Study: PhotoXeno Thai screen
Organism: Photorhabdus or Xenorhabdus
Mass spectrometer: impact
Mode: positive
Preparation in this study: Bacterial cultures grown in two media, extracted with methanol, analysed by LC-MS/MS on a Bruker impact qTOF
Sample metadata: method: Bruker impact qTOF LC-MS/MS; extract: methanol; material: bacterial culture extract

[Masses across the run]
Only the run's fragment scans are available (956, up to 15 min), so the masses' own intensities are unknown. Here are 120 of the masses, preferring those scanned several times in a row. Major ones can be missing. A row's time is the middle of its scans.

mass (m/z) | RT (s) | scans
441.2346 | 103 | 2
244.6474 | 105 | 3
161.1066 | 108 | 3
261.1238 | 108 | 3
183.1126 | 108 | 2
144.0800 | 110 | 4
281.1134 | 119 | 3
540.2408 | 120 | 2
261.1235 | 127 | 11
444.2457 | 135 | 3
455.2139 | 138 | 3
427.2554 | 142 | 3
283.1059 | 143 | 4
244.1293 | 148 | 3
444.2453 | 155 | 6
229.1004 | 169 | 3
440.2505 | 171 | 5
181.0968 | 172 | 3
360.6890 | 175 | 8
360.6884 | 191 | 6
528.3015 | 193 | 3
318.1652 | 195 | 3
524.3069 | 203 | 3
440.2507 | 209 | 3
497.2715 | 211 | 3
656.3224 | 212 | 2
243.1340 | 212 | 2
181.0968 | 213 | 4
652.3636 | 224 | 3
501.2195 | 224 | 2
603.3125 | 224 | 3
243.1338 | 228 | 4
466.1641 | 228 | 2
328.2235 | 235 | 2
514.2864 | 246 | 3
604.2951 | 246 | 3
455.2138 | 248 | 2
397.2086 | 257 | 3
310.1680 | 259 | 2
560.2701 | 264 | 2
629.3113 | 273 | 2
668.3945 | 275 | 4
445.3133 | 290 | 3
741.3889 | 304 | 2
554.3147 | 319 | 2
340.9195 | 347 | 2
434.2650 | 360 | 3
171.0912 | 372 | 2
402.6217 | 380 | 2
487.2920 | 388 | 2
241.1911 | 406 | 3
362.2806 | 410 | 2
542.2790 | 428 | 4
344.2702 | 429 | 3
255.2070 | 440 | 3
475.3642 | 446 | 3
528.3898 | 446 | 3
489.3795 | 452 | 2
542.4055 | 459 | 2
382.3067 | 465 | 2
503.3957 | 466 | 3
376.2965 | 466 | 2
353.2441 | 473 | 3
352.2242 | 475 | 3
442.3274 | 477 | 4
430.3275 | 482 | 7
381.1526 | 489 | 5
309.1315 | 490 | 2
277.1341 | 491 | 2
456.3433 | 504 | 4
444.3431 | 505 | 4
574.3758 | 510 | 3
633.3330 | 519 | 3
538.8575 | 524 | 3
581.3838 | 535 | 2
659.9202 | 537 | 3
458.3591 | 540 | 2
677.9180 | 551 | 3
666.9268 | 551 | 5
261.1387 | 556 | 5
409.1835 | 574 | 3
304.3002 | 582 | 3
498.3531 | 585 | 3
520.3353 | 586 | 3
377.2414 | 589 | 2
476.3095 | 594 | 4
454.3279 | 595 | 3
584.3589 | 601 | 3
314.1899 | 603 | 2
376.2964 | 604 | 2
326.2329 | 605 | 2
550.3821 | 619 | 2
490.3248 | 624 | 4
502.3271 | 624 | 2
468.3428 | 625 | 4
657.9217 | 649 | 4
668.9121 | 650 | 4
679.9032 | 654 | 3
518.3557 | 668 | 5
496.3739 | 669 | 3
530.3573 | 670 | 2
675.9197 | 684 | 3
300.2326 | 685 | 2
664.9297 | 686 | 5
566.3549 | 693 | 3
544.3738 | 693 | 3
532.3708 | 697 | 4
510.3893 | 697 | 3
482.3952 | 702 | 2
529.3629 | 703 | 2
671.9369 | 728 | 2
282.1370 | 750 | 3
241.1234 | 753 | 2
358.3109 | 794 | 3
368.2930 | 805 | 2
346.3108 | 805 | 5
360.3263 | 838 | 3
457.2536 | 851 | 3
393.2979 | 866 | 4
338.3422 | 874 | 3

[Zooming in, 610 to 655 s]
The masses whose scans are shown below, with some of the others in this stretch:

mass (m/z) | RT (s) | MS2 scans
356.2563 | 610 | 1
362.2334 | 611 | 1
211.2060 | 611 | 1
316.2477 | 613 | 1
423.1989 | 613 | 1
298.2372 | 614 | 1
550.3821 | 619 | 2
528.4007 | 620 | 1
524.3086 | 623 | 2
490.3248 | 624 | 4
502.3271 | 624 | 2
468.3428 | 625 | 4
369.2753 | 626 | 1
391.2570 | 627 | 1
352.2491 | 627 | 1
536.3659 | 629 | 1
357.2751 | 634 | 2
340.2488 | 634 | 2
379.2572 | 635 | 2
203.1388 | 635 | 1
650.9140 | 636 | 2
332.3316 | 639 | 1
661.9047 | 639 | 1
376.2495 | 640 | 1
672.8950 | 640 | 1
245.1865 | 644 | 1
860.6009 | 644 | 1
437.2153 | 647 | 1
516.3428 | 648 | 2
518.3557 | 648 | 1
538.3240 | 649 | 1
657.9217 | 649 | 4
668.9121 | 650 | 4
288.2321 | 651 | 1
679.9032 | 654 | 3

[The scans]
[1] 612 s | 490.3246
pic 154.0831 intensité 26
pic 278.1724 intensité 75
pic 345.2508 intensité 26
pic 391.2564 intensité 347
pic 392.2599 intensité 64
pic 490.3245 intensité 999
Likely formula C25H45N3O5 ([M+Na]+, ion C25H45N3NaO5+).
Peak formulas, by exact mass: 490.3245: C25H45N3NaO5+ (precursor); 154.0831: C6H13NNaO2+

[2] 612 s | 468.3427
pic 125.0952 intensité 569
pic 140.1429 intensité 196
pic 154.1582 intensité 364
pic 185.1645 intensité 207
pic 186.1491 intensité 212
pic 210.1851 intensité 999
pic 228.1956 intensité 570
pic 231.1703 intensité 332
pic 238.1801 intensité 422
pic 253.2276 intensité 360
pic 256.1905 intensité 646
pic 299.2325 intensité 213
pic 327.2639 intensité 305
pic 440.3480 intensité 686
Comes out with scan 1, and the two masses fit one molecule, C25H45N3O5, as [M+Na]+ there and [M+H]+ here. Xefoampeptide D, C25H45N3O5, [M+H]+, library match (level 2). SMILES CCCCC1CC(=O)NC(CC(C)C)C(=O)NC(CC(C)C)C(=O)NC(C(C)(C)C)C(=O)O1 Isomers are not excluded.
Peak formulas, by exact mass: 440.3480: C24H46N3O4+ (loss of CO); 299.2325: C16H31N2O3+; 256.1905: C14H26NO3+; 253.2276: C15H29N2O+; 238.1801: C14H24NO2+; 231.1703: C11H23N2O3+; 228.1956: C13H26NO2+; 210.1851: C13H24NO+; 185.1645: C10H21N2O+; 154.1582: C10H20N+; 140.1429: C9H18N+; 125.0952: C8H13O+

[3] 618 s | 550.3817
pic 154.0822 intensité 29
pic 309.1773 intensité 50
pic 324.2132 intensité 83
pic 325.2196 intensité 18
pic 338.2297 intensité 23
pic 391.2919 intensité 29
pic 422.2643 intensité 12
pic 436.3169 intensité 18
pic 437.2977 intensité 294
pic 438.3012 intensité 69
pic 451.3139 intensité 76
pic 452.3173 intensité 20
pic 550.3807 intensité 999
Best ion formula, uncertain: C28H53N3NaO6+. Another ion of the same compound would help confirm this.

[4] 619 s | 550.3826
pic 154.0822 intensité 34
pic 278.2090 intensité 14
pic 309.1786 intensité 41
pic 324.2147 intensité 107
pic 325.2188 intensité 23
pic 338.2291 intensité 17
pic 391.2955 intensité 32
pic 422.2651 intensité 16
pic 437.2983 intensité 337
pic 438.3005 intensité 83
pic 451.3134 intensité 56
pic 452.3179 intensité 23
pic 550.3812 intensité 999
Best ion formula, uncertain: C28H53N3NaO6+. Another ion of the same compound would help confirm this.

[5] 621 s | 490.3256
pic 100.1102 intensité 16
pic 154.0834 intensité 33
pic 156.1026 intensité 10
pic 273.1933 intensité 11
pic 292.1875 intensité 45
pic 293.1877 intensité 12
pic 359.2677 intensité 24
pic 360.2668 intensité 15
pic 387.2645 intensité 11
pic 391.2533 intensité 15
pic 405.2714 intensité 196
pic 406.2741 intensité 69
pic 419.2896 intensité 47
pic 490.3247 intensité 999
Comes out with scan 2, and together they fit one molecule, C25H45N3O5, as [M+H]+ there and [M+Na]+ here. The ion is then C25H45N3NaO5+.
Peak formulas, by exact mass: 490.3247: C25H45N3NaO5+ (precursor); 419.2896: C24H39N2O4+; 391.2533: C20H36N2NaO4+ (loss of C5H9NO); 359.2677: C22H35N2O2+; 154.0834: C6H13NNaO2+

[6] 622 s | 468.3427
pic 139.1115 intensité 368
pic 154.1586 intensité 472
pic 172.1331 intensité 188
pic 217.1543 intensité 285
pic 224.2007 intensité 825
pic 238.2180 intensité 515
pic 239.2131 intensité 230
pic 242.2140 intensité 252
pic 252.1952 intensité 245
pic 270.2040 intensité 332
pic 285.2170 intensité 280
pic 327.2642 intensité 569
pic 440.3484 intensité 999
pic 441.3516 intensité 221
Appears at about the same time as scan 1, and the two masses fit one molecule, C25H45N3O5, as [M+Na]+ there and [M+H]+ here. Likely Xefoampeptide D, CCCCC1CC(=O)NC(CC(C)C)C(=O)NC(CC(C)C)C(=O)NC(C(C)(C)C)C(=O)O1 or a close isomer (C25H45N3O5, [M+H]+). A better scan would help confirm this.
Peak formulas, by exact mass: 440.3484: C24H46N3O4+ (loss of CO); 285.2170: C15H29N2O3+; 270.2040: C15H28NO3+; 252.1952: C15H26NO2+; 224.2007: C14H26NO+; 217.1543: C10H21N2O3+; 172.1331: C9H18NO2+; 154.1586: C10H20N+; 139.1115: C9H15O+

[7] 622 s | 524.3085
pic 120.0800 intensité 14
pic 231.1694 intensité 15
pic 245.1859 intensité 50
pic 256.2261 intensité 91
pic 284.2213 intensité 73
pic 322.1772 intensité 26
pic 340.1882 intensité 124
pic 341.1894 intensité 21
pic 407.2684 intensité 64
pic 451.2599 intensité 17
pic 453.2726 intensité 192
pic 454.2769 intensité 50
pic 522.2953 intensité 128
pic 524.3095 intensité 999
Likely formula C28H43N3O5 ([M+Na]+, ion C28H43N3NaO5+). Another ion of the same compound would help confirm this.
Peak formulas, by exact mass: 524.3095: C28H43N3NaO5+ (precursor); 407.2684: C26H35N2O2+; 284.2213: C16H30NO3+; 256.2261: C15H30NO2+; 120.0800: C8H10N+

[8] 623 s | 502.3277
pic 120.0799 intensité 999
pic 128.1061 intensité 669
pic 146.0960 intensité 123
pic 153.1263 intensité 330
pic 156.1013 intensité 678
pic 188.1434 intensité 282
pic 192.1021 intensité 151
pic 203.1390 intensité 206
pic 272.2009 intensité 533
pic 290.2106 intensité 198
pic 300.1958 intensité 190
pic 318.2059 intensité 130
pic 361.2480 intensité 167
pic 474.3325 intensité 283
Appears at about the same time as scan 7, and together they fit one molecule, C28H43N3O5, as [M+Na]+ there and [M+H]+ here. The ion is then C28H44N3O5+.
Peak formulas, by exact mass: 474.3325: C27H44N3O4+ (loss of CO); 318.2059: C19H28NO3+; 300.1958: C19H26NO2+; 290.2106: C18H28NO2+; 272.2009: C18H26NO+; 203.1390: C9H19N2O3+; 188.1434: C13H18N+; 156.1013: C8H14NO2+; 153.1263: C10H17O+; 146.0960: C10H12N+; 128.1061: C7H14NO+; 120.0799: C8H10N+

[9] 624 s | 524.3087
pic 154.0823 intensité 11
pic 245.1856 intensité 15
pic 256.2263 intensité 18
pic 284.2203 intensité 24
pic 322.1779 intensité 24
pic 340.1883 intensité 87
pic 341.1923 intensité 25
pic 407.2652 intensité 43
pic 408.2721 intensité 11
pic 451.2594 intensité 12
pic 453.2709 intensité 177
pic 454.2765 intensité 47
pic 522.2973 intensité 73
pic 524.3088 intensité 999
Likely formula C28H43N3O5 ([M+Na]+, ion C28H43N3NaO5+). Another ion of the same compound would help confirm this.
Peak formulas, by exact mass: 524.3088: C28H43N3NaO5+ (precursor); 451.2594: C27H35N2O4+; 284.2203: C16H30NO3+; 256.2263: C15H30NO2+

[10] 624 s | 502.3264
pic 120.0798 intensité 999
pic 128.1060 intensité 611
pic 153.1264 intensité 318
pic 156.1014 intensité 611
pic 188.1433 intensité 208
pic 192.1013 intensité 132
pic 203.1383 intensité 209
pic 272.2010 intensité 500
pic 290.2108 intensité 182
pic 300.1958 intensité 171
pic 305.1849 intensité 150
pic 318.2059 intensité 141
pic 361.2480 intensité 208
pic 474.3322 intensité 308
Elutes with scan 7, and together they fit one molecule, C28H43N3O5, as [M+Na]+ there and [M+H]+ here. That would make the ion C28H44N3O5+.
Peak formulas, by exact mass: 474.3322: C27H44N3O4+ (loss of CO); 318.2059: C19H28NO3+; 305.1849: C17H25N2O3+; 300.1958: C19H26NO2+; 290.2108: C18H28NO2+; 272.2010: C18H26NO+; 203.1383: C9H19N2O3+; 192.1013: C11H14NO2+; 188.1433: C13H18N+; 156.1014: C8H14NO2+; 153.1264: C10H17O+; 128.1060: C7H14NO+; 120.0798: C8H10N+

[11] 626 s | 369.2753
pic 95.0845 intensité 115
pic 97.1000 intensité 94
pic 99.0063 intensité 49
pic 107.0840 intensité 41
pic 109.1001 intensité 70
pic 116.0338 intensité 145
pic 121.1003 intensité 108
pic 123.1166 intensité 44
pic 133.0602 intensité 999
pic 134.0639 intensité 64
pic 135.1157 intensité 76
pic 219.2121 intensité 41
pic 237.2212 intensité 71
Likely formula C20H36N2O4 ([M+H]+, ion C20H37N2O4+). Class: Carboxylic acids and derivatives.
Peak formulas, by exact mass: 237.2212: C16H29O+; 135.1157: C10H15+; 133.0602: C4H9N2O3+; 123.1166: C9H15+; 121.1003: C9H13+; 116.0338: C4H6NO3+; 109.1001: C8H13+; 107.0840: C8H11+; 99.0063: C4H3O3+; 97.1000: C7H13+; 95.0845: C7H11+

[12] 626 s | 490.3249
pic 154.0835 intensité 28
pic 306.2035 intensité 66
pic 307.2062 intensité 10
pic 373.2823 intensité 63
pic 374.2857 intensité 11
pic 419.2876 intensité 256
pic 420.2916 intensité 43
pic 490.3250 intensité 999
This mass peaks at the same time as that of scan 2, and the two masses fit one molecule, C25H45N3O5, as [M+H]+ there and [M+Na]+ here. That would make the ion C25H45N3NaO5+.
Peak formulas, by exact mass: 490.3250: C25H45N3NaO5+ (precursor); 154.0835: C6H13NNaO2+

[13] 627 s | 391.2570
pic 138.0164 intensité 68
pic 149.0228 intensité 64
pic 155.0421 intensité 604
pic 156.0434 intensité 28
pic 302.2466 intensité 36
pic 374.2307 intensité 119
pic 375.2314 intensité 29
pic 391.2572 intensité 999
Comes out with scan 11, and the two masses fit one molecule, C20H36N2O4, as [M+H]+ there and [M+Na]+ here. So this ion is probably C20H36N2NaO4+.
Peak formulas, by exact mass: 391.2572: C20H36N2NaO4+ (precursor); 302.2466: C20H32NO+; 155.0421: C4H8N2NaO3+; 149.0228: C8H5O3+

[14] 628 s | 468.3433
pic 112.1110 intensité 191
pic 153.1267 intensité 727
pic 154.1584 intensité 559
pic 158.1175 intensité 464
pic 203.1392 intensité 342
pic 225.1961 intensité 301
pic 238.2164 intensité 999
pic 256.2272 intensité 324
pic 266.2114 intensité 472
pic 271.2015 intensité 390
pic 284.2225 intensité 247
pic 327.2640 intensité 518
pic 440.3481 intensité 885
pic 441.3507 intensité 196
This mass peaks at the same time as that of scan 1, and the two masses fit one molecule, C25H45N3O5, as [M+Na]+ there and [M+H]+ here. [M+H]+ of C25H45N3O5; a weak lead is Xefoampeptide D, CCCCCC1CC(=O)NC(CC(C)C)C(=O)NC(CC(C)C)C(=O)NC(C(C)C)C(=O)O1 or something close to it.
Peak formulas, by exact mass: 440.3481: C24H46N3O4+ (loss of CO); 271.2015: C14H27N2O3+; 266.2114: C16H28NO2+; 256.2272: C15H30NO2+; 238.2164: C15H28NO+; 225.1961: C13H25N2O+; 203.1392: C12H17N3+•; 158.1175: C8H16NO2+; 154.1584: C10H20N+; 153.1267: C10H17O+; 112.1110: C7H14N+
Chance of each structure for C25H45N3O5 [M+H]+: 0.13 Xefoampeptide D, CCCCC1CC(=O)NC(CC(C)C)C(=O)NC(CC(C)C)C(=O)NC(C(C)(C)C)C(=O)O1; 0.09 CCCCCCCC1CC(=O)NC(CC(C)C)C(=O)NC(CC(C)C)C(=O)NC(C)C(=O)O1 (in silico); 0.78 not listed

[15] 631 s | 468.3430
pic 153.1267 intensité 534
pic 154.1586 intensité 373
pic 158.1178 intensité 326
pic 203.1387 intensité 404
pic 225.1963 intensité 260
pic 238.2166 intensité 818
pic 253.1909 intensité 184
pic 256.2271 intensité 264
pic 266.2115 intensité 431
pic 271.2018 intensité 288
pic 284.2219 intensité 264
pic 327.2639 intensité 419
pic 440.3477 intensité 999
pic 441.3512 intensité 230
This mass peaks at the same time as that of scan 1, and together they fit one molecule, C25H45N3O5, as [M+Na]+ there and [M+H]+ here. [M+H]+ of C25H45N3O5; a weak lead is Xefoampeptide D, CCCCCC1CC(=O)NC(CC(C)C)C(=O)NC(CC(C)C)C(=O)NC(C(C)C)C(=O)O1 or something close to it.
Peak formulas, by exact mass: 440.3477: C24H46N3O4+ (loss of CO); 284.2219: C16H30NO3+; 271.2018: C14H27N2O3+; 266.2115: C16H28NO2+; 256.2271: C15H30NO2+; 253.1909: C14H25N2O2+; 238.2166: C15H28NO+; 203.1387: C9H19N2O3+; 154.1586: C10H20N+; 153.1267: C10H17O+
Chance of each structure for C25H45N3O5 [M+H]+: 0.13 Xefoampeptide D, CCCCC1CC(=O)NC(CC(C)C)C(=O)NC(CC(C)C)C(=O)NC(C(C)(C)C)C(=O)O1; 0.09 CCCCCCCC1CC(=O)NC(CC(C)C)C(=O)NC(CC(C)C)C(=O)NC(C)C(=O)O1 (in silico); 0.78 not listed

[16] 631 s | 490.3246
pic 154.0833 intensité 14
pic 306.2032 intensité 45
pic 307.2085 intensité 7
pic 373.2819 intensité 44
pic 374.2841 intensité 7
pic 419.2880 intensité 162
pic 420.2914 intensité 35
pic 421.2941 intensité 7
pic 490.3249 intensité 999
This mass peaks at the same time as that of scan 2, and the two masses fit one molecule, C25H45N3O5, as [M+H]+ there and [M+Na]+ here. That would make the ion C25H45N3NaO5+.
Peak formulas, by exact mass: 490.3249: C25H45N3NaO5+ (precursor); 154.0833: C6H13NNaO2+

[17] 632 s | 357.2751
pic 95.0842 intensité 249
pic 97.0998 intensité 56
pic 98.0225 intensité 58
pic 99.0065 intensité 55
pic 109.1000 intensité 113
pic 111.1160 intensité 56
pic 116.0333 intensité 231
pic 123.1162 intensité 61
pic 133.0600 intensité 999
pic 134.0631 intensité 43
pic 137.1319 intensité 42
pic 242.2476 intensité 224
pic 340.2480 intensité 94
Likely formula C19H36N2O4 ([M+H]+, ion C19H37N2O4+).
Peak formulas, by exact mass: 340.2480: C19H34NO4+ (loss of NH3); 242.2476: C15H32NO+; 137.1319: C10H17+; 133.0600: C4H9N2O3+; 123.1162: C9H15+; 116.0333: C4H6NO3+; 111.1160: C8H15+; 109.1000: C8H13+; 99.0065: C4H3O3+; 98.0225: C4H4NO2+; 97.0998: C7H13+; 95.0842: C7H11+

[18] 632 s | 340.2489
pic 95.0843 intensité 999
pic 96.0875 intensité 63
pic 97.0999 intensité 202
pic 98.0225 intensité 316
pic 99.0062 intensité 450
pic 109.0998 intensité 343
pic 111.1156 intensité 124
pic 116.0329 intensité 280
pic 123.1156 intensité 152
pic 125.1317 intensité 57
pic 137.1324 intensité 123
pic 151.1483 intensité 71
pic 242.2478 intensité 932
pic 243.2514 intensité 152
Elutes with scan 17, and together they fit one molecule, C19H36N2O4, as [M+H]+ there and [M+H-NH3]+ here. So this ion is probably C19H34NO4+.
Peak formulas, by exact mass: 242.2478: C15H32NO+ (loss of C4H2O3); 137.1324: C10H17+; 125.1317: C9H17+; 123.1156: C9H15+; 116.0329: C4H6NO3+; 111.1156: C8H15+; 109.0998: C8H13+; 99.0062: C4H3O3+; 98.0225: C4H4NO2+; 97.0999: C7H13+; 95.0843: C7H11+

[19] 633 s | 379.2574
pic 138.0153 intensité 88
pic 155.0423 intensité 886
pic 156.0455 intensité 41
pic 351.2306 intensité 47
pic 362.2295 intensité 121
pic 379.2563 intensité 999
Comes out with scan 17, and together they fit one molecule, C19H36N2O4, as [M+H]+ there and [M+Na]+ here. That would make the ion C19H36N2NaO4+.
Peak formulas, by exact mass: 379.2563: C19H36N2NaO4+ (precursor); 362.2295: C19H33NNaO4+ (loss of NH3); 155.0423: C4H8N2NaO3+; 138.0153: C4H5NNaO3+
Chance of each structure for C19H36N2O4 [M+Na]+: 0.09 4-amino-4-oxo-2-(pentadecanoylamino)butanoic acid, CCCCCCCCCCCCCCC(=O)NC(CC(N)=O)C(=O)O (in silico); 0.91 not listed

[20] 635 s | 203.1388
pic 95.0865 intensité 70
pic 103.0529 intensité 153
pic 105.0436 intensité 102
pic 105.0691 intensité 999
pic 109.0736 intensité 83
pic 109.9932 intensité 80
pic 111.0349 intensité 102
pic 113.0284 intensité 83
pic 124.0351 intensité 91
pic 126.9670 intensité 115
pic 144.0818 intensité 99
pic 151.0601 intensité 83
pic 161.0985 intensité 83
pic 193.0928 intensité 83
Best ion formula, uncertain: C9H19N2O3+.
Peak formulas, by exact mass: 105.0691: C8H9+; 105.0436: C6H5N2+; 103.0529: C8H7+

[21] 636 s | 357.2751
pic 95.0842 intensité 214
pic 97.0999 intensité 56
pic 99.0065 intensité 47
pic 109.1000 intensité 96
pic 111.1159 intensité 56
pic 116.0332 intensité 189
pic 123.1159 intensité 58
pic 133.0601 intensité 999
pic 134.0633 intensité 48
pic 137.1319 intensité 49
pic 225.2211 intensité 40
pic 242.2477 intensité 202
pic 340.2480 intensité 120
Likely formula C19H36N2O4 ([M+H]+, ion C19H37N2O4+). Class: Carboxylic acids and derivatives.
Peak formulas, by exact mass: 340.2480: C19H34NO4+ (loss of NH3); 242.2477: C15H32NO+; 225.2211: C15H29O+; 137.1319: C10H17+; 133.0601: C4H9N2O3+; 123.1159: C9H15+; 116.0332: C4H6NO3+; 111.1159: C8H15+; 109.1000: C8H13+; 99.0065: C4H3O3+; 97.0999: C7H13+; 95.0842: C7H11+

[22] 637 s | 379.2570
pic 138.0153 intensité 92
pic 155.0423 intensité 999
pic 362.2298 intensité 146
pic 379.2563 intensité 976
Elutes with scan 17, and together they fit one molecule, C19H36N2O4, as [M+H]+ there and [M+Na]+ here. That would make the ion C19H36N2NaO4+.
Peak formulas, by exact mass: 379.2563: C19H36N2NaO4+ (precursor); 362.2298: C19H33NNaO4+ (loss of NH3); 155.0423: C4H8N2NaO3+; 138.0153: C4H5NNaO3+
Chance of each structure for C19H36N2O4 [M+Na]+: 0.09 4-amino-4-oxo-2-(pentadecanoylamino)butanoic acid, CCCCCCCCCCCCCCC(=O)NC(CC(N)=O)C(=O)O (in silico); 0.91 not listed

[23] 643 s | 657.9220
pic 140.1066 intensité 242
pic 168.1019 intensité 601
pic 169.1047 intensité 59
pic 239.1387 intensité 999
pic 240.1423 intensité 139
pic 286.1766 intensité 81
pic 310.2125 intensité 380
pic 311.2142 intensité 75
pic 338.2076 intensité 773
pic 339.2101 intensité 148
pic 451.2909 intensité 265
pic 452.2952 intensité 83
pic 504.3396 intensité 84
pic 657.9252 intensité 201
Low-mass fragments fit 168.1019 C9H14NO2+, 140.1066 C8H14NO+.

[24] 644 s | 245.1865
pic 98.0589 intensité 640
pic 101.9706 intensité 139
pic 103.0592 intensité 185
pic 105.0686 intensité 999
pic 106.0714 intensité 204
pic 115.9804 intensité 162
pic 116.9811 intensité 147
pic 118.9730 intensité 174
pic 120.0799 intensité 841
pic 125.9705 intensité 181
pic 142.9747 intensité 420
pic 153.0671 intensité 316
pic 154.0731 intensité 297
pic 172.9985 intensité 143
Candidate ion formulas, none certain: C12H25N2O3+ 0.08.

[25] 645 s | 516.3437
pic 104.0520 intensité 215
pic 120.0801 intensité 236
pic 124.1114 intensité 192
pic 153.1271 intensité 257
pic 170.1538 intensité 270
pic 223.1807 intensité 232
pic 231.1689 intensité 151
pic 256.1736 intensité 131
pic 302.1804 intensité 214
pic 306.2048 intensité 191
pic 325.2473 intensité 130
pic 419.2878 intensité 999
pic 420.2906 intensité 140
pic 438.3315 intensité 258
Likely formula C29H45N3O5 ([M+H]+, ion C29H46N3O5+). A better scan would help confirm this.
Peak formulas, by exact mass: 419.2878: C24H39N2O4+ (loss of C5H7NO); 325.2473: C18H33N2O3+; 306.2048: C18H28NO3+; 231.1689: C11H23N2O3+; 170.1538: C10H20NO+; 153.1271: C10H17O+; 124.1114: C8H14N+; 120.0801: C8H10N+

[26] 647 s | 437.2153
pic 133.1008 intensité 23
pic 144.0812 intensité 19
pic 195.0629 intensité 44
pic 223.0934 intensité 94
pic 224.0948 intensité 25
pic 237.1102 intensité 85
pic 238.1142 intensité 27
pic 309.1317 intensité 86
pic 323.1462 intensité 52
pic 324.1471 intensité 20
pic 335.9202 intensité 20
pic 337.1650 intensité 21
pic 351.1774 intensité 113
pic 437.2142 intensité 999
Low-mass fragments fit 133.1008 C10H13+.

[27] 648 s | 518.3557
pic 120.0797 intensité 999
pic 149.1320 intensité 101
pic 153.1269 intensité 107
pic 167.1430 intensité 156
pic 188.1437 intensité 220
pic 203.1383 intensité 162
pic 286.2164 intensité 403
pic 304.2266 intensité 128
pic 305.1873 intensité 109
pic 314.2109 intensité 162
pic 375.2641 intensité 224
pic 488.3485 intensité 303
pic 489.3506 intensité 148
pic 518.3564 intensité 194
Low-mass fragments fit 167.1430 C11H19O+, 153.1269 C10H17O+, 149.1320 C11H17+, 120.0797 C8H10N+.

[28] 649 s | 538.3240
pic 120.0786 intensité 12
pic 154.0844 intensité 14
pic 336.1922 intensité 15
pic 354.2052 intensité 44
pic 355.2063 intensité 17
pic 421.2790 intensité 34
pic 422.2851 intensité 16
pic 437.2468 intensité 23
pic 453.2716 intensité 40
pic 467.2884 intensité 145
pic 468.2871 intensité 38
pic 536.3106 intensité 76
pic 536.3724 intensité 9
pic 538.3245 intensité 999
Comes out with scan 25, and together they fit one molecule, C29H45N3O5, as [M+H]+ there and [M+Na]+ here. The ion is then C29H45N3NaO5+.
Peak formulas, by exact mass: 538.3245: C29H45N3NaO5+ (precursor); 467.2884: C28H39N2O4+; 354.2052: C22H28NO3+; 154.0844: C8H12NO2+; 120.0786: C6H11NNa+

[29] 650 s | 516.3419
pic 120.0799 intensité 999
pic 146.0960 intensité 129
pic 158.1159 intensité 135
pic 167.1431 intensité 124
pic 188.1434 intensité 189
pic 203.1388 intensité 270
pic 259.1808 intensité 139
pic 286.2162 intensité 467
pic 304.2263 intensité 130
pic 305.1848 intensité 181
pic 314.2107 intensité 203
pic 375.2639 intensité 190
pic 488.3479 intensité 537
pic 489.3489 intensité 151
Likely formula C29H45N3O5 ([M+H]+, ion C29H46N3O5+).
Peak formulas, by exact mass: 488.3479: C28H46N3O4+ (loss of CO); 314.2107: C20H28NO2+; 305.1848: C17H25N2O3+; 304.2263: C19H30NO2+; 286.2162: C19H28NO+; 203.1388: C9H19N2O3+; 188.1434: C13H18N+; 167.1431: C11H19O+; 158.1159: C8H16NO2+; 146.0960: C10H12N+; 120.0799: C8H10N+

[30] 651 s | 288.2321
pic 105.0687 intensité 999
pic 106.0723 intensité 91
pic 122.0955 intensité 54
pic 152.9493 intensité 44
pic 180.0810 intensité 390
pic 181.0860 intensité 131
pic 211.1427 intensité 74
Low-mass fragments fit 122.0955 C8H12N+, 105.0687 C8H9+.

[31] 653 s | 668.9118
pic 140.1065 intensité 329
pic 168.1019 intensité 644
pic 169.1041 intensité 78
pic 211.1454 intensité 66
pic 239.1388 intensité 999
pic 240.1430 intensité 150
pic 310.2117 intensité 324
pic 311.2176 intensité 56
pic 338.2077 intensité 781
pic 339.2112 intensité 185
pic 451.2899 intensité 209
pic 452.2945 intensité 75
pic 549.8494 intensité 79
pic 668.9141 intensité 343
Low-mass fragments fit 168.1019 C9H14NO2+, 140.1065 C8H14NO+.

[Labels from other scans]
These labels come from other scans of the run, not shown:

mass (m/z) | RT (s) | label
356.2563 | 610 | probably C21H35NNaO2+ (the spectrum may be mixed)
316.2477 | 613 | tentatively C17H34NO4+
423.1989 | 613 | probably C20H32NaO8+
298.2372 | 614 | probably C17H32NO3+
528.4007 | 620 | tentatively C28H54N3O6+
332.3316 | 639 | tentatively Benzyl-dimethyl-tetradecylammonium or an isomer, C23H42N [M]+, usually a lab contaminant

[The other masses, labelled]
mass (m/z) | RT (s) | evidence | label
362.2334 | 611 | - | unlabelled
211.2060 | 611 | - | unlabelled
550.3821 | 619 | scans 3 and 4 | tentatively C28H53N3NaO6+
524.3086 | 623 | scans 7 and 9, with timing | probably [M+Na]+ of the molecule that gives 502.3271 (C28H43N3O5)
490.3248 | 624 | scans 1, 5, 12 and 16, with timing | probably [M+Na]+ of the molecule that gives 468.3428 (putatively Xefoampeptide D or an isomer)
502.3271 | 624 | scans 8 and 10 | probably C28H43N3O5 [M+H]+
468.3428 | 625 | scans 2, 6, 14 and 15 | putatively Xefoampeptide D or an isomer, C25H45N3O5 [M+H]+
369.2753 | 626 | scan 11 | probably C20H36N2O4 [M+H]+
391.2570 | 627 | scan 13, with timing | probably [M+Na]+ of the molecule that gives 369.2753 (C20H36N2O4)
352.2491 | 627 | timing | probably [M+H-NH3]+ of the molecule that gives 369.2753 (C20H36N2O4)
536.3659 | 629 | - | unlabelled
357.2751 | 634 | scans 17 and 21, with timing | probably [M+NH4]+ of the molecule that gives 340.2488 (C19H33NO4)
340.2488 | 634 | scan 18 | probably C19H33NO4 [M+H]+
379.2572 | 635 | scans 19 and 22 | probably C19H36N2O4 [M+Na]+
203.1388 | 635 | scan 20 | tentatively C9H19N2O3+
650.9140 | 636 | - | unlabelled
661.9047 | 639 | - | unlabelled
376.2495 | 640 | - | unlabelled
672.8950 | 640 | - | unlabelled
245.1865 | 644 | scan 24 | unlabelled
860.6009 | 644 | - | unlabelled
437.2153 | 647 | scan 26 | unlabelled
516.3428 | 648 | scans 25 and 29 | probably C29H45N3O5 [M+H]+
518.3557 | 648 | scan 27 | unlabelled
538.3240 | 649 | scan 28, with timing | probably [M+Na]+ of the molecule that gives 516.3428 (C29H45N3O5)
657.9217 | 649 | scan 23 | unlabelled
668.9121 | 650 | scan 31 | unlabelled
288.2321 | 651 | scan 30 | unlabelled
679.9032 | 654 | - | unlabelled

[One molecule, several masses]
- At 624 s, 2 masses probably come from one molecule, C28H43N3O5: 502.3271 [M+H]+ and 524.3086 [M+Na]+.
- At 625 s, 2 masses probably come from one molecule, putatively Xefoampeptide D or an isomer (C25H45N3O5): 468.3428 [M+H]+ and 490.3248 [M+Na]+.
- At 626 s, 3 masses probably come from one molecule, C20H36N2O4: 369.2753 [M+H]+, 391.2570 [M+Na]+ and 352.2491 [M+H-NH3]+.
- At 634 s, 2 masses probably come from one molecule, C19H33NO4: 340.2488 [M+H]+ and 357.2751 [M+NH4]+.
- At 648 s, 2 masses probably come from one molecule, C29H45N3O5: 516.3428 [M+H]+ and 538.3240 [M+Na]+.